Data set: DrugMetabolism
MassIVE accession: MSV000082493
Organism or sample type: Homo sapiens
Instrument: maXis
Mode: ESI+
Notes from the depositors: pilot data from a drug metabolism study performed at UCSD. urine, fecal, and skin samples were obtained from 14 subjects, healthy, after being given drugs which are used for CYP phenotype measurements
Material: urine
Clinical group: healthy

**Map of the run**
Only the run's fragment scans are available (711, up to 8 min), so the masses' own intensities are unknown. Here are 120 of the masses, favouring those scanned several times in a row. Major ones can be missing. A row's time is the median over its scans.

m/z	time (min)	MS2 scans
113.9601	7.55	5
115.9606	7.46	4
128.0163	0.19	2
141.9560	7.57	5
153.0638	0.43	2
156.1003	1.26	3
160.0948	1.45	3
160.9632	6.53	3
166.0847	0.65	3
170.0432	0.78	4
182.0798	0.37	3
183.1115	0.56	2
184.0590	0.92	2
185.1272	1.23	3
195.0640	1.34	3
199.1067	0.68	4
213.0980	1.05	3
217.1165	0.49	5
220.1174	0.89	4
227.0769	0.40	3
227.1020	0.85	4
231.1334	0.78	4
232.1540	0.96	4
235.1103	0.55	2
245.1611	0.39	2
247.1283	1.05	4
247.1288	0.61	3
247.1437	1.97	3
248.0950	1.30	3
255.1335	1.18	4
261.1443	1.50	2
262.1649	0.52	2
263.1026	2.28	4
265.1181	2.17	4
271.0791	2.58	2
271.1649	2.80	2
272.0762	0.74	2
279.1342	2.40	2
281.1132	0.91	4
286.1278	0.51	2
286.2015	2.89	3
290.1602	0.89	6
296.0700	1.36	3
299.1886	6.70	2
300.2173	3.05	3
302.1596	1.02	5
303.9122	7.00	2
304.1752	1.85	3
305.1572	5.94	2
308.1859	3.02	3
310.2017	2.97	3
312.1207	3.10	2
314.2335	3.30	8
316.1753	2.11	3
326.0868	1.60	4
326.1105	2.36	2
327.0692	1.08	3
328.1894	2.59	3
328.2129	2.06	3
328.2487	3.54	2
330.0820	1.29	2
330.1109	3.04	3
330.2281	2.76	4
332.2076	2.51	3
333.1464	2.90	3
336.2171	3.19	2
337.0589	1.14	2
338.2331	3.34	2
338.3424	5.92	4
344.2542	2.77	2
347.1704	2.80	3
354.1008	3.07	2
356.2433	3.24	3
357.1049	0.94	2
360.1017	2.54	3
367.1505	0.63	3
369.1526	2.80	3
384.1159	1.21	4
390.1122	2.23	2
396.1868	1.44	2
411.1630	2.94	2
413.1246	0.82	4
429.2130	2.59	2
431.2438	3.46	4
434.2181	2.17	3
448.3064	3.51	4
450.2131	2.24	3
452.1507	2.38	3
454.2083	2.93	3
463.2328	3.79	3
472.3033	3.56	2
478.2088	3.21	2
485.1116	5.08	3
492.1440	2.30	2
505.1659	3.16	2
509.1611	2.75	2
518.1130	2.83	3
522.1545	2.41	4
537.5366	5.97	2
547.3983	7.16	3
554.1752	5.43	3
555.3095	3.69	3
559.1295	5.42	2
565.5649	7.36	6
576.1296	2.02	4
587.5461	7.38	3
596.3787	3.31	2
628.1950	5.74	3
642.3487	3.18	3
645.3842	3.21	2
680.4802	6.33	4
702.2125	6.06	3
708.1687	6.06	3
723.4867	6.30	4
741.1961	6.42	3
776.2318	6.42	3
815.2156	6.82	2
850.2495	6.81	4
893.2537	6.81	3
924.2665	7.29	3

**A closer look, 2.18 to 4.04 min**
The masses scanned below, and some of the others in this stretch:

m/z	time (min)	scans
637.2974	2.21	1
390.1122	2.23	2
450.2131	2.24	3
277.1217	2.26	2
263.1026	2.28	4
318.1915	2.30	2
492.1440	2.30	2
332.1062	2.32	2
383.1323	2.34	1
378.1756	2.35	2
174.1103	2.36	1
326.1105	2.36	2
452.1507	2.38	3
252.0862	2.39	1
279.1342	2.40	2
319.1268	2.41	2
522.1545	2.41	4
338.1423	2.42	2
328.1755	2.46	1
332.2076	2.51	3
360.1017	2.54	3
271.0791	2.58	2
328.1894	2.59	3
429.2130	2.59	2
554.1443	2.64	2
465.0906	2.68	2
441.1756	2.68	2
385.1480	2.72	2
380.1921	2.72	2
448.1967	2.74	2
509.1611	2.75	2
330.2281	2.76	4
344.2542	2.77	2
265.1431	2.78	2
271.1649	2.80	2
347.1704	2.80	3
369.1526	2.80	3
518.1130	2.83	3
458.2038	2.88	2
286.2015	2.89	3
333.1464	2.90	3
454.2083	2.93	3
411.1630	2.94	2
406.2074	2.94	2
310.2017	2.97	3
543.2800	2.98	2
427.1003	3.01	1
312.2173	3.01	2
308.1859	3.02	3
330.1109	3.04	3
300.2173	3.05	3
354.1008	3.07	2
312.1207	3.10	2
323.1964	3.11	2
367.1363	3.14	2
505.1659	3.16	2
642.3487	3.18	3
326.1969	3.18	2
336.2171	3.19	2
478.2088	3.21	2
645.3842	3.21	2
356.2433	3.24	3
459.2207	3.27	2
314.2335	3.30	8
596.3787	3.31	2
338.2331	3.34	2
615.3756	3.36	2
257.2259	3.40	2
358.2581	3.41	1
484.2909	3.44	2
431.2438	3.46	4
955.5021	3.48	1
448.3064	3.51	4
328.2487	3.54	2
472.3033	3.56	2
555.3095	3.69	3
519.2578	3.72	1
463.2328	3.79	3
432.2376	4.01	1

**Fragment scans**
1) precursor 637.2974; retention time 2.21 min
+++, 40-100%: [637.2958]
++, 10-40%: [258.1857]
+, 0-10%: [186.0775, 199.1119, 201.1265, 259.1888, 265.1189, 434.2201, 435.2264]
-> Likely formula C31H44N2O12 ([M+H]+, ion C31H45N2O12+). Confidence 0.96. Likely class: Morphinans.
Peaks: 201.1265: C14H17O+ | 258.1857: C17H24NO+ | 434.2201: C16H36NO12+ | 637.2958: C31H45N2O12+ (precursor)

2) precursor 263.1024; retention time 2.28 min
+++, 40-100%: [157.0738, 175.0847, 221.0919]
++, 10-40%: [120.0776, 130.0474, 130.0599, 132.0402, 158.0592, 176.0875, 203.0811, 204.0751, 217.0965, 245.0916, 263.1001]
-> Likely formula C13H14N2O4 ([M+H]+, ion C13H15N2O4+). Confidence 0.75.
Peaks: 130.0474: C5H8NO3+ | 157.0738: C10H9N2+ | 158.0592: C10H8NO+ | 175.0847: C10H11N2O+ (C3H4O3 lost) | 203.0811: C11H11N2O2+ (C2H4O2 lost) | 217.0965: C12H13N2O2+ (CH2O2 lost) | 221.0919: C11H13N2O3+ (C2H2O lost) | 245.0916: C13H13N2O3+ (H2O lost) | 263.1001: C13H15N2O4+ (precursor)

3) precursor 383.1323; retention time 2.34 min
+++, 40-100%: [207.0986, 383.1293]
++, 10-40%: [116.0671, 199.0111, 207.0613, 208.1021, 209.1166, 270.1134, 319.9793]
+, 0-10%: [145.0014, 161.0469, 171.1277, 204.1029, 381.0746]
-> Ion formula probably C16H24NaO9+. This ion alone may not settle the call. Confidence 0.71.
Peaks: 207.0613: C9H12NaO4+ | 207.0986: C10H16NaO3+ | 209.1166: C12H17O3+ | 383.1293: C16H24NaO9+ (precursor)

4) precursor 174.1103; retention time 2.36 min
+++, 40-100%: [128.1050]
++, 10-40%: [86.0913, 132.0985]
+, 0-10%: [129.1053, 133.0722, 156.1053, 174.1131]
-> Neutral losses: C2H2O to 132.0985, CH2O2 to 128.1050.

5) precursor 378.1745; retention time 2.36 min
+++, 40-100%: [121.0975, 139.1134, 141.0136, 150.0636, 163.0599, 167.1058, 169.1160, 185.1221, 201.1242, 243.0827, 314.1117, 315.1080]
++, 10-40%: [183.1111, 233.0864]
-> Ion formula probably C16H28NO9+. This scan alone may not settle the call.

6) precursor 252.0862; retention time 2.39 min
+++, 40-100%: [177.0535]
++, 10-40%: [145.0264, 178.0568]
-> Composition C12H14NO5+; not identified further. Confidence 0.99.
Peaks: 145.0264: C9H5O2+ | 177.0535: C10H9O3+ (C2H5NO2 lost)

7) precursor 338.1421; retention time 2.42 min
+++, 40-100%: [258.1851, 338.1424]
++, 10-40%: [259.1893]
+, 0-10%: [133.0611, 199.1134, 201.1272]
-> Likely formula C17H23NO4S ([M+H]+, ion C17H24NO4S+). Confidence 0.98. Likely class: Morphinans.
Chance of each structure for C17H23NO4S [M+H]+: CN1CCC23CCCCC2C1Cc1ccc(OS(=O)(=O)O)cc13 (in silico) 0.15 | not listed 0.85
Peaks: 199.1134: C11H19OS+ | 258.1851: C17H24NO+ (SO3 lost) | 338.1424: C17H24NO4S+ (precursor)

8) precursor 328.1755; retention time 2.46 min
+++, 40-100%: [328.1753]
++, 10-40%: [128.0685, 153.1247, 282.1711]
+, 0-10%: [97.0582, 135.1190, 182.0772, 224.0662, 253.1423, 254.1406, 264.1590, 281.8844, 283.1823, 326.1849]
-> Neutral losses: CH2O2 + H2O to 264.1590, C2H5NO2 to 253.1423.

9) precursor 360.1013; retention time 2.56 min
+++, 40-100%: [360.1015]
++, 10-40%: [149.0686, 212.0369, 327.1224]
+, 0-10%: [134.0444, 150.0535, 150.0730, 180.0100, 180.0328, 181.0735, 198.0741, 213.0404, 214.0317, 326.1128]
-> Best structure, with high confidence: Omeprazole sulfide 5-carboxylic acid, COc1ccc2nc(SCc3ncc(C(=O)O)c(OC)c3C)[nH]c2c1 (C17H17N3O4S, [M+H]+). Confidence 0.92. Likely class: Benzimidazoles.
Chance of each structure for C17H17N3O4S [M+H]+: Omeprazole sulfide 5-carboxylic acid, COc1ccc2nc(SCc3ncc(C(=O)O)c(OC)c3C)[nH]c2c1 0.92 | not listed 0.08
Peaks: 134.0444: C4H8NO4+ | 149.0686: C8H9N2O+ (piece *c1nc2ccc(OC)cc2[nH]1) | 150.0535: C8H8NO2+ | 180.0100: C8H6NO2S+ | 180.0328: C5H10NO4S+ | 181.0735: C12H9N2+ | 198.0741: C9H12NO4+ | 212.0369: C9H10NO3S+ (piece *SCc1ncc(C(=O)O)c(OC)c1C) | 214.0317: C12H8NOS+ | 326.1128: C17H16N3O4+ (H2S lost) | 360.1015: C17H18N3O4S+ (precursor)

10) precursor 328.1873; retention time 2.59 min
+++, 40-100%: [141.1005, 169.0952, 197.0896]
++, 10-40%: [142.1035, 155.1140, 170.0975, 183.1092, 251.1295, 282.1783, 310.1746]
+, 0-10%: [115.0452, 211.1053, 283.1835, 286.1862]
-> Likely formula C15H25N3O5 ([M+H]+, ion C15H26N3O5+). Confidence 0.77. Likely class: Carboxylic acids and derivatives.
Peaks: 141.1005: C7H13N2O+ | 169.0952: C8H13N2O2+ | 197.0896: C9H13N2O3+ | 211.1053: C10H15N2O3+ | 282.1783: C14H24N3O3+ (CH2O2 lost) | 310.1746: C15H24N3O4+ (H2O lost)

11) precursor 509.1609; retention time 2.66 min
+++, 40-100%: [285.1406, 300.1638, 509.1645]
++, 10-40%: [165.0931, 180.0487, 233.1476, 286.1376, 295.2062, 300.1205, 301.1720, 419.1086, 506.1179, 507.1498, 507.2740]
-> Ion formula probably C22H30NaO12+. This ion alone may not settle the call.

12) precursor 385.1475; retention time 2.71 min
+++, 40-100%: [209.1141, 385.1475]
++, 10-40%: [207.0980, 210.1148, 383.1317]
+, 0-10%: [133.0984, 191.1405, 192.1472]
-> Likely formula C16H26O9 ([M+Na]+, ion C16H26NaO9+). Confidence 0.98.
Peaks: 209.1141: C10H18NaO3+ | 385.1475: C16H26NaO9+ (precursor)

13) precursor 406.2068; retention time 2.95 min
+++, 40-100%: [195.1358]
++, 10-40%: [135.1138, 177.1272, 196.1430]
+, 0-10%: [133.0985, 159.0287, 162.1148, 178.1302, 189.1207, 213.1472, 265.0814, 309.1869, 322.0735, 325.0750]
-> Likely formula C18H28O9 ([M+NH4]+, ion C18H32NO9+). Confidence 0.77.
Peaks: 133.0985: C10H13+ | 159.0287: C6H7O5+ | 177.1272: C12H17O+ | 195.1358: C12H19O2+ | 213.1472: C12H21O3+ | 309.1869: C14H29O7+ (C4H3NO2 lost)

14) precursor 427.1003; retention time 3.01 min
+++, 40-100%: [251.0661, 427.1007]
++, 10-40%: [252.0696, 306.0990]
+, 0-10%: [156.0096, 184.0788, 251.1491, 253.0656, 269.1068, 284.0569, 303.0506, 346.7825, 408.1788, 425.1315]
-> Ion formula probably C20H20NaO9+. Confidence 0.53.
Peaks: 251.0661: C14H12NaO3+ | 253.0656: C10H14NaO6+ | 303.0506: C15H11O7+ | 427.1007: C20H20NaO9+ (precursor)

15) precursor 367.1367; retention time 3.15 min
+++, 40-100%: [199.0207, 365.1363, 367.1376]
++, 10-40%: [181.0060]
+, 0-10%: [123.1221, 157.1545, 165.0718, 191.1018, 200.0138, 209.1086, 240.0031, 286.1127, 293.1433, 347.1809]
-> Ion formula probably C16H24NaO8+. Confidence 0.53.
Peaks: 191.1018: C10H16NaO2+ | 367.1376: C16H24NaO8+ (precursor)

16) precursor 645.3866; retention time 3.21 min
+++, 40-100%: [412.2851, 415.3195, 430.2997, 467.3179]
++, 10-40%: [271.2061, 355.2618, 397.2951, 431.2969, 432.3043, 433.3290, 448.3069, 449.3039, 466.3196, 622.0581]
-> Ion formula probably C33H57O12+. This scan alone may not settle the call.

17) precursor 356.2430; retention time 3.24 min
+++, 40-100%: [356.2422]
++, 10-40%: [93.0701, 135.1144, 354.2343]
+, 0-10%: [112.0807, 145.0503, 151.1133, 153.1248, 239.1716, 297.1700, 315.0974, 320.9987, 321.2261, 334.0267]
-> Ion formula probably C19H34NO5+. This scan alone may not settle the call.

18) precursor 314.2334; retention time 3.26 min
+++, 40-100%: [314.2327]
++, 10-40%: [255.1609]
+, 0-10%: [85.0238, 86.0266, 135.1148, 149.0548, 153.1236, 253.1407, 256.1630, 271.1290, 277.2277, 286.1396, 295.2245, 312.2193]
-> Composition C17H32NO4+; not identified further. This scan alone may not settle the call.

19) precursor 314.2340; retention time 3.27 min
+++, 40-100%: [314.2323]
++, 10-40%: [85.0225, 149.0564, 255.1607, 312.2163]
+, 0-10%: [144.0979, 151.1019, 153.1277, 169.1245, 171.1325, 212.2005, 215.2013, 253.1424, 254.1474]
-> Composition C17H32NO4+; not identified further. This scan alone may not settle the call.

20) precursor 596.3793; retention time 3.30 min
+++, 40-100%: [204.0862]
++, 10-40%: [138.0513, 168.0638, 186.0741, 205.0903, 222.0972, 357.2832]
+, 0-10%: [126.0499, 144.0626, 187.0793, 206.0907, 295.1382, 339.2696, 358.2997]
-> Likely formula C32H53NO9 ([M+H]+, ion C32H54NO9+). Confidence 0.96.
Chance of each structure for C32H53NO9 [M+H]+: CC(=O)NC1C(OC2CC3C4CCC(C(C)CCC(=O)O)C4(C)CCC3C3(C)CCC(O)CC23)OC(CO)C(O)C1O 0.17 | CC(=O)NC1C(OC2CCC3(C)C(CCC4C3CC(O)C3(C)C(C(C)CCC(=O)O)CCC43)C2)OC(CO)C(O)C1O 0.17 | CC(=O)NC1C(OC2CCC3(C)C(C2)CC(O)C2C3CCC3(C)C(C(C)CCC(=O)O)CCC23)OC(CO)C(O)C1O 0.10 | CC(=O)NC1C(OC2CCC3(C)C(C2)C(O)CC2C4CCC(C(C)CCC(=O)O)C4(C)CCC23)OC(CO)C(O)C1O 0.08 | CC(=O)NC1C(OC2CC3CC(O)CCC3(C)C3CCC4(C)C(C(C)CCC(=O)O)CCC4C23)OC(CO)C(O)C1O 0.07 | not listed 0.41
Peaks: 168.0638: C8H10NO3+ | 186.0741: C8H12NO4+ | 204.0862: C8H14NO5+ | 222.0972: C8H16NO6+

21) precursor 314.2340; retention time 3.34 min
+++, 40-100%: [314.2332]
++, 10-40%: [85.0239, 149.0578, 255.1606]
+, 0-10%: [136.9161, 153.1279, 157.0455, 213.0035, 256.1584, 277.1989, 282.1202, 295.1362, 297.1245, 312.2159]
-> Ion formula probably C17H32NO4+. This scan alone may not settle the call.

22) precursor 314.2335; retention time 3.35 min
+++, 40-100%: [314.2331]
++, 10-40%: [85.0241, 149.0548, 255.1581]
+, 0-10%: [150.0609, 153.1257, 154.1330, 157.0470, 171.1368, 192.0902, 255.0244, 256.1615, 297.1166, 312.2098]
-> Composition C17H32NO4+; not identified further.

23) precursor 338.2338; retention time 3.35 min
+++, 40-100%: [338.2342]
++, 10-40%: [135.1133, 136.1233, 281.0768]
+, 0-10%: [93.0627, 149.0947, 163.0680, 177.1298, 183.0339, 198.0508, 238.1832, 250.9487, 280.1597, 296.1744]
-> Ion formula probably C19H32NO4+. This scan alone may not settle the call.

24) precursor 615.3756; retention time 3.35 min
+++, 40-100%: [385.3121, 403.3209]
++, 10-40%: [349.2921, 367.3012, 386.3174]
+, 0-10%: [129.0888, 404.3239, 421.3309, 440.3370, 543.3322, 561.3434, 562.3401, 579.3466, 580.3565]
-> Likely formula C32H54O11 ([M+H]+, ion C32H55O11+).

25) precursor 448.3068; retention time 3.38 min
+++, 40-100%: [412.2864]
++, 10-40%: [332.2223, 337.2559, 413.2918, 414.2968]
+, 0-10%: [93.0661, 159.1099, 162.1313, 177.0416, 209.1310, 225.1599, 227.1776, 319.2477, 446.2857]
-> Composition C26H42NO5+; not identified further.

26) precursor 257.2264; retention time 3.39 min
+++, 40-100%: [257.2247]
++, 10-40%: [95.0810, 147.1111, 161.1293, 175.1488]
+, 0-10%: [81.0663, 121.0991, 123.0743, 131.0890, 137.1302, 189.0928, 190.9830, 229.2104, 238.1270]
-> Ion formula probably C19H29+. This scan alone may not settle the call.

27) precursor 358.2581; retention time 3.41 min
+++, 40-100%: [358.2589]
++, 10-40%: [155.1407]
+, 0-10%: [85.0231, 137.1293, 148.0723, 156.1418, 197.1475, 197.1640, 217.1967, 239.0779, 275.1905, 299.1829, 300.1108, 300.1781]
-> Likely formula C19H35NO5 ([M+H]+, ion C19H36NO5+). This scan alone may not settle the call. Confidence 0.80.
Peaks: 155.1407: C10H19O+ | 299.1829: C16H27O5+ (C3H9N lost) | 300.1781: C15H26NO5+ (C4H10 lost) | 358.2589: C19H36NO5+ (precursor)

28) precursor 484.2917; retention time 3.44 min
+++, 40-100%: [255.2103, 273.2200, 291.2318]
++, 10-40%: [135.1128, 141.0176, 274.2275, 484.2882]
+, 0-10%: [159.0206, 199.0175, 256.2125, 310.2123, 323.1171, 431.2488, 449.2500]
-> Likely Androsterone glucuronide, CC12CCC3C(CCC4CC(OC5OC(C(=O)O)C(O)C(O)C5O)CCC43C)C1CCC2=O or a close isomer (C25H38O8, [M+NH4]+). Confidence 0.73.
Peaks: 141.0176: C6H5O4+ | 255.2103: C19H27+ | 273.2200: C19H29O+ | 291.2318: C19H31O2+ | 449.2500: C25H37O7+ (H2O + NH3 lost) | 484.2882: C25H42NO8+ (precursor)

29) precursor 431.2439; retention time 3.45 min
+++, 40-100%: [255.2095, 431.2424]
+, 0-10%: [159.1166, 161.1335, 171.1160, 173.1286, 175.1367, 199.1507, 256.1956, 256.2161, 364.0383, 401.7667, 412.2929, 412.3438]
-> Comes out with scan 28, and together they fit one molecule, C25H38O8, as [M+NH4]+ there and [M+H-2H2O]+ here. That would make the ion C25H35O6+.
Peaks: 159.1166: C12H15+ | 171.1160: C13H15+ | 255.2095: C19H27+ | 431.2424: C25H35O6+ (precursor)

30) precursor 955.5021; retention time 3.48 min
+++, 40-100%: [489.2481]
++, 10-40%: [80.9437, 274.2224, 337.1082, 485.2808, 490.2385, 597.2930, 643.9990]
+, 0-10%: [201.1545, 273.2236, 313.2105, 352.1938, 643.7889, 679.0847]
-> Elutes with scan 28, and the two masses fit one molecule, C25H38O8, as [M+NH4]+ there and [2M+Na]+ here. [2M+Na]+ of C25H38O8; a weak lead is Androsterone glucuronide, CC12CCC3C(CCC4CC(OC5OC(C(=O)O)C(O)C(O)C5O)CCC43C)C1CCC2=O or something close to it. This ion alone may not settle the call. Confidence 0.52.
Peaks: 597.2930: C32H46NaO9+

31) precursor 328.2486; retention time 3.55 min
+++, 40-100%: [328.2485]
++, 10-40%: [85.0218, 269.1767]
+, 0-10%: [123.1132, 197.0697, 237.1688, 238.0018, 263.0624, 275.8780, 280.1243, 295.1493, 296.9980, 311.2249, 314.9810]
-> Composition C18H34NO4+; not identified further. This scan alone may not settle the call.

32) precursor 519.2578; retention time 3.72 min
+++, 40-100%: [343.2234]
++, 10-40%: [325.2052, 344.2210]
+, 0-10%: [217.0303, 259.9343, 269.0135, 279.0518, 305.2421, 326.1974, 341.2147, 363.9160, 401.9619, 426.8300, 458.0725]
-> Ion formula probably C26H40NaO9+. Confidence 0.83.
Peaks: 341.2147: C15H33O8+

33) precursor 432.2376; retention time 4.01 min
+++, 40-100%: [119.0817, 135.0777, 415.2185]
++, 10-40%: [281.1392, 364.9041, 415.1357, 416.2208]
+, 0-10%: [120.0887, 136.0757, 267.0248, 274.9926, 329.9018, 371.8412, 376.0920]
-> Ion formula probably C24H34NO6+. This ion alone may not settle the call. Much of the strong signal is not assigned to this ion.

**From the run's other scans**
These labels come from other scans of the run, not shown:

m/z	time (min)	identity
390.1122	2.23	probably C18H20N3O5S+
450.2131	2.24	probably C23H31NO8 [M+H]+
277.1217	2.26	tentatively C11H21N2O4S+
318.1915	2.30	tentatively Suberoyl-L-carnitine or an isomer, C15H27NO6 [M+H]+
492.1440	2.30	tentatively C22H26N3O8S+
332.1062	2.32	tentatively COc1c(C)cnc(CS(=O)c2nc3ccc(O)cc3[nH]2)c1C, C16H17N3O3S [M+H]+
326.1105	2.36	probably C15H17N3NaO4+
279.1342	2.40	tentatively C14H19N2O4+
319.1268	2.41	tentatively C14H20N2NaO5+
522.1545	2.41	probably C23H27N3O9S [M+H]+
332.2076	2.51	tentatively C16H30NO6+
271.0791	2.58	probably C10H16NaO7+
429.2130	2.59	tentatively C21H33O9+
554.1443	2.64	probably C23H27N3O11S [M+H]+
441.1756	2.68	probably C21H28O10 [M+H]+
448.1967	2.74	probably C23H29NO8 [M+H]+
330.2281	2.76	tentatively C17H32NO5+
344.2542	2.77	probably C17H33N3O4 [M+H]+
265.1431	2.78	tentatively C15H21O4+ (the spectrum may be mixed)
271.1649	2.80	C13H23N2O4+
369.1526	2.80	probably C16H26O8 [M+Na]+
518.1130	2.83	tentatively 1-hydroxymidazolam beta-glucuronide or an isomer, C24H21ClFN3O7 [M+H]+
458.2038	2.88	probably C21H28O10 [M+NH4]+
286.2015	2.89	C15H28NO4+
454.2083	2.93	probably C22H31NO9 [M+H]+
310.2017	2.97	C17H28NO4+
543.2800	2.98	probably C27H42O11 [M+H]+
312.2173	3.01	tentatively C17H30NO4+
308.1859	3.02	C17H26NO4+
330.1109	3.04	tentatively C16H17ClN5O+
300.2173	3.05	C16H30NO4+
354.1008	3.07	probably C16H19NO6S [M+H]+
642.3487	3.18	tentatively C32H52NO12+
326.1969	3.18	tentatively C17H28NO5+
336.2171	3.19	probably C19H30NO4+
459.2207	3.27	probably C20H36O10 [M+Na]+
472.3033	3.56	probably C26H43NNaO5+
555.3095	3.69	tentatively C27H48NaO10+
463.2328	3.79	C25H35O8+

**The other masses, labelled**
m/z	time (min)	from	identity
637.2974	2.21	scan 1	probably C31H44N2O12 [M+H]+
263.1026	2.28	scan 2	probably C13H14N2O4 [M+H]+
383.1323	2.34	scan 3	tentatively C16H24NaO9+
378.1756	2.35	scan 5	tentatively C16H28NO9+
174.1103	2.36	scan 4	no label
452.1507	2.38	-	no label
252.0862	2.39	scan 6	C12H14NO5+
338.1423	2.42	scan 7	probably C17H23NO4S [M+H]+
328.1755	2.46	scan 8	no label
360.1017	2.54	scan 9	Omeprazole sulfide 5-carboxylic acid, C17H17N3O4S [M+H]+
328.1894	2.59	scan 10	probably C15H25N3O5 [M+H]+
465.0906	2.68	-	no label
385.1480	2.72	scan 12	probably C16H26O9 [M+Na]+
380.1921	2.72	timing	probably [M+NH4]+ of the molecule that gives 385.1480 (C16H26O9)
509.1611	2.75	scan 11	tentatively C22H30NaO12+
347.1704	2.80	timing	probably [M+H]+ of the molecule that gives 369.1526 (C16H26O8)
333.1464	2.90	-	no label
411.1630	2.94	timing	probably [M+Na]+ of the molecule that gives 406.2074 (C18H28O9)
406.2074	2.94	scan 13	probably C18H28O9 [M+NH4]+
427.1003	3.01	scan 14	tentatively C20H20NaO9+
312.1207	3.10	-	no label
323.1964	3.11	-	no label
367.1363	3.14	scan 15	tentatively C16H24NaO8+
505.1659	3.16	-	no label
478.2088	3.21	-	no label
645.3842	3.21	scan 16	tentatively C33H57O12+
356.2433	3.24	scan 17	tentatively C19H34NO5+
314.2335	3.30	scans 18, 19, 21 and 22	probably C17H32NO4+
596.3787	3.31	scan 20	probably C32H53NO9 [M+H]+
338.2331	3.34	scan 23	tentatively C19H32NO4+
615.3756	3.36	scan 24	probably C32H54O11 [M+H]+
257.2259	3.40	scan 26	tentatively C19H29+
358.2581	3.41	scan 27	probably C19H35NO5 [M+H]+
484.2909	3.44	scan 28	likely Androsterone glucuronide or an isomer, C25H38O8 [M+NH4]+
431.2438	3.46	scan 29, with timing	probably [M+H-2H2O]+ of the molecule that gives 484.2909 (likely Androsterone glucuronide or an isomer)
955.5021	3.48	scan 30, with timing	probably [2M+Na]+ of the molecule that gives 484.2909 (likely Androsterone glucuronide or an isomer)
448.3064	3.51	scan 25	probably C26H42NO5+
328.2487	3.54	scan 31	probably C18H34NO4+
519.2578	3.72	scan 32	tentatively C26H40NaO9+
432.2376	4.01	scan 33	tentatively C24H34NO6+ (the spectrum may be mixed)

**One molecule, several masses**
- At 2.72 min, 2 masses probably come from one molecule, C16H26O9: 385.1480 [M+Na]+ and 380.1921 [M+NH4]+.
- At 2.80 min, 2 masses probably come from one molecule, C16H26O8: 369.1526 [M+Na]+ and 347.1704 [M+H]+.
- At 2.94 min, 2 masses probably come from one molecule, C18H28O9: 406.2074 [M+NH4]+ and 411.1630 [M+Na]+.
- At 3.44 min, 3 masses probably come from one molecule, likely Androsterone glucuronide or an isomer (C25H38O8): 484.2909 [M+NH4]+, 431.2438 [M+H-2H2O]+ and 955.5021 [2M+Na]+.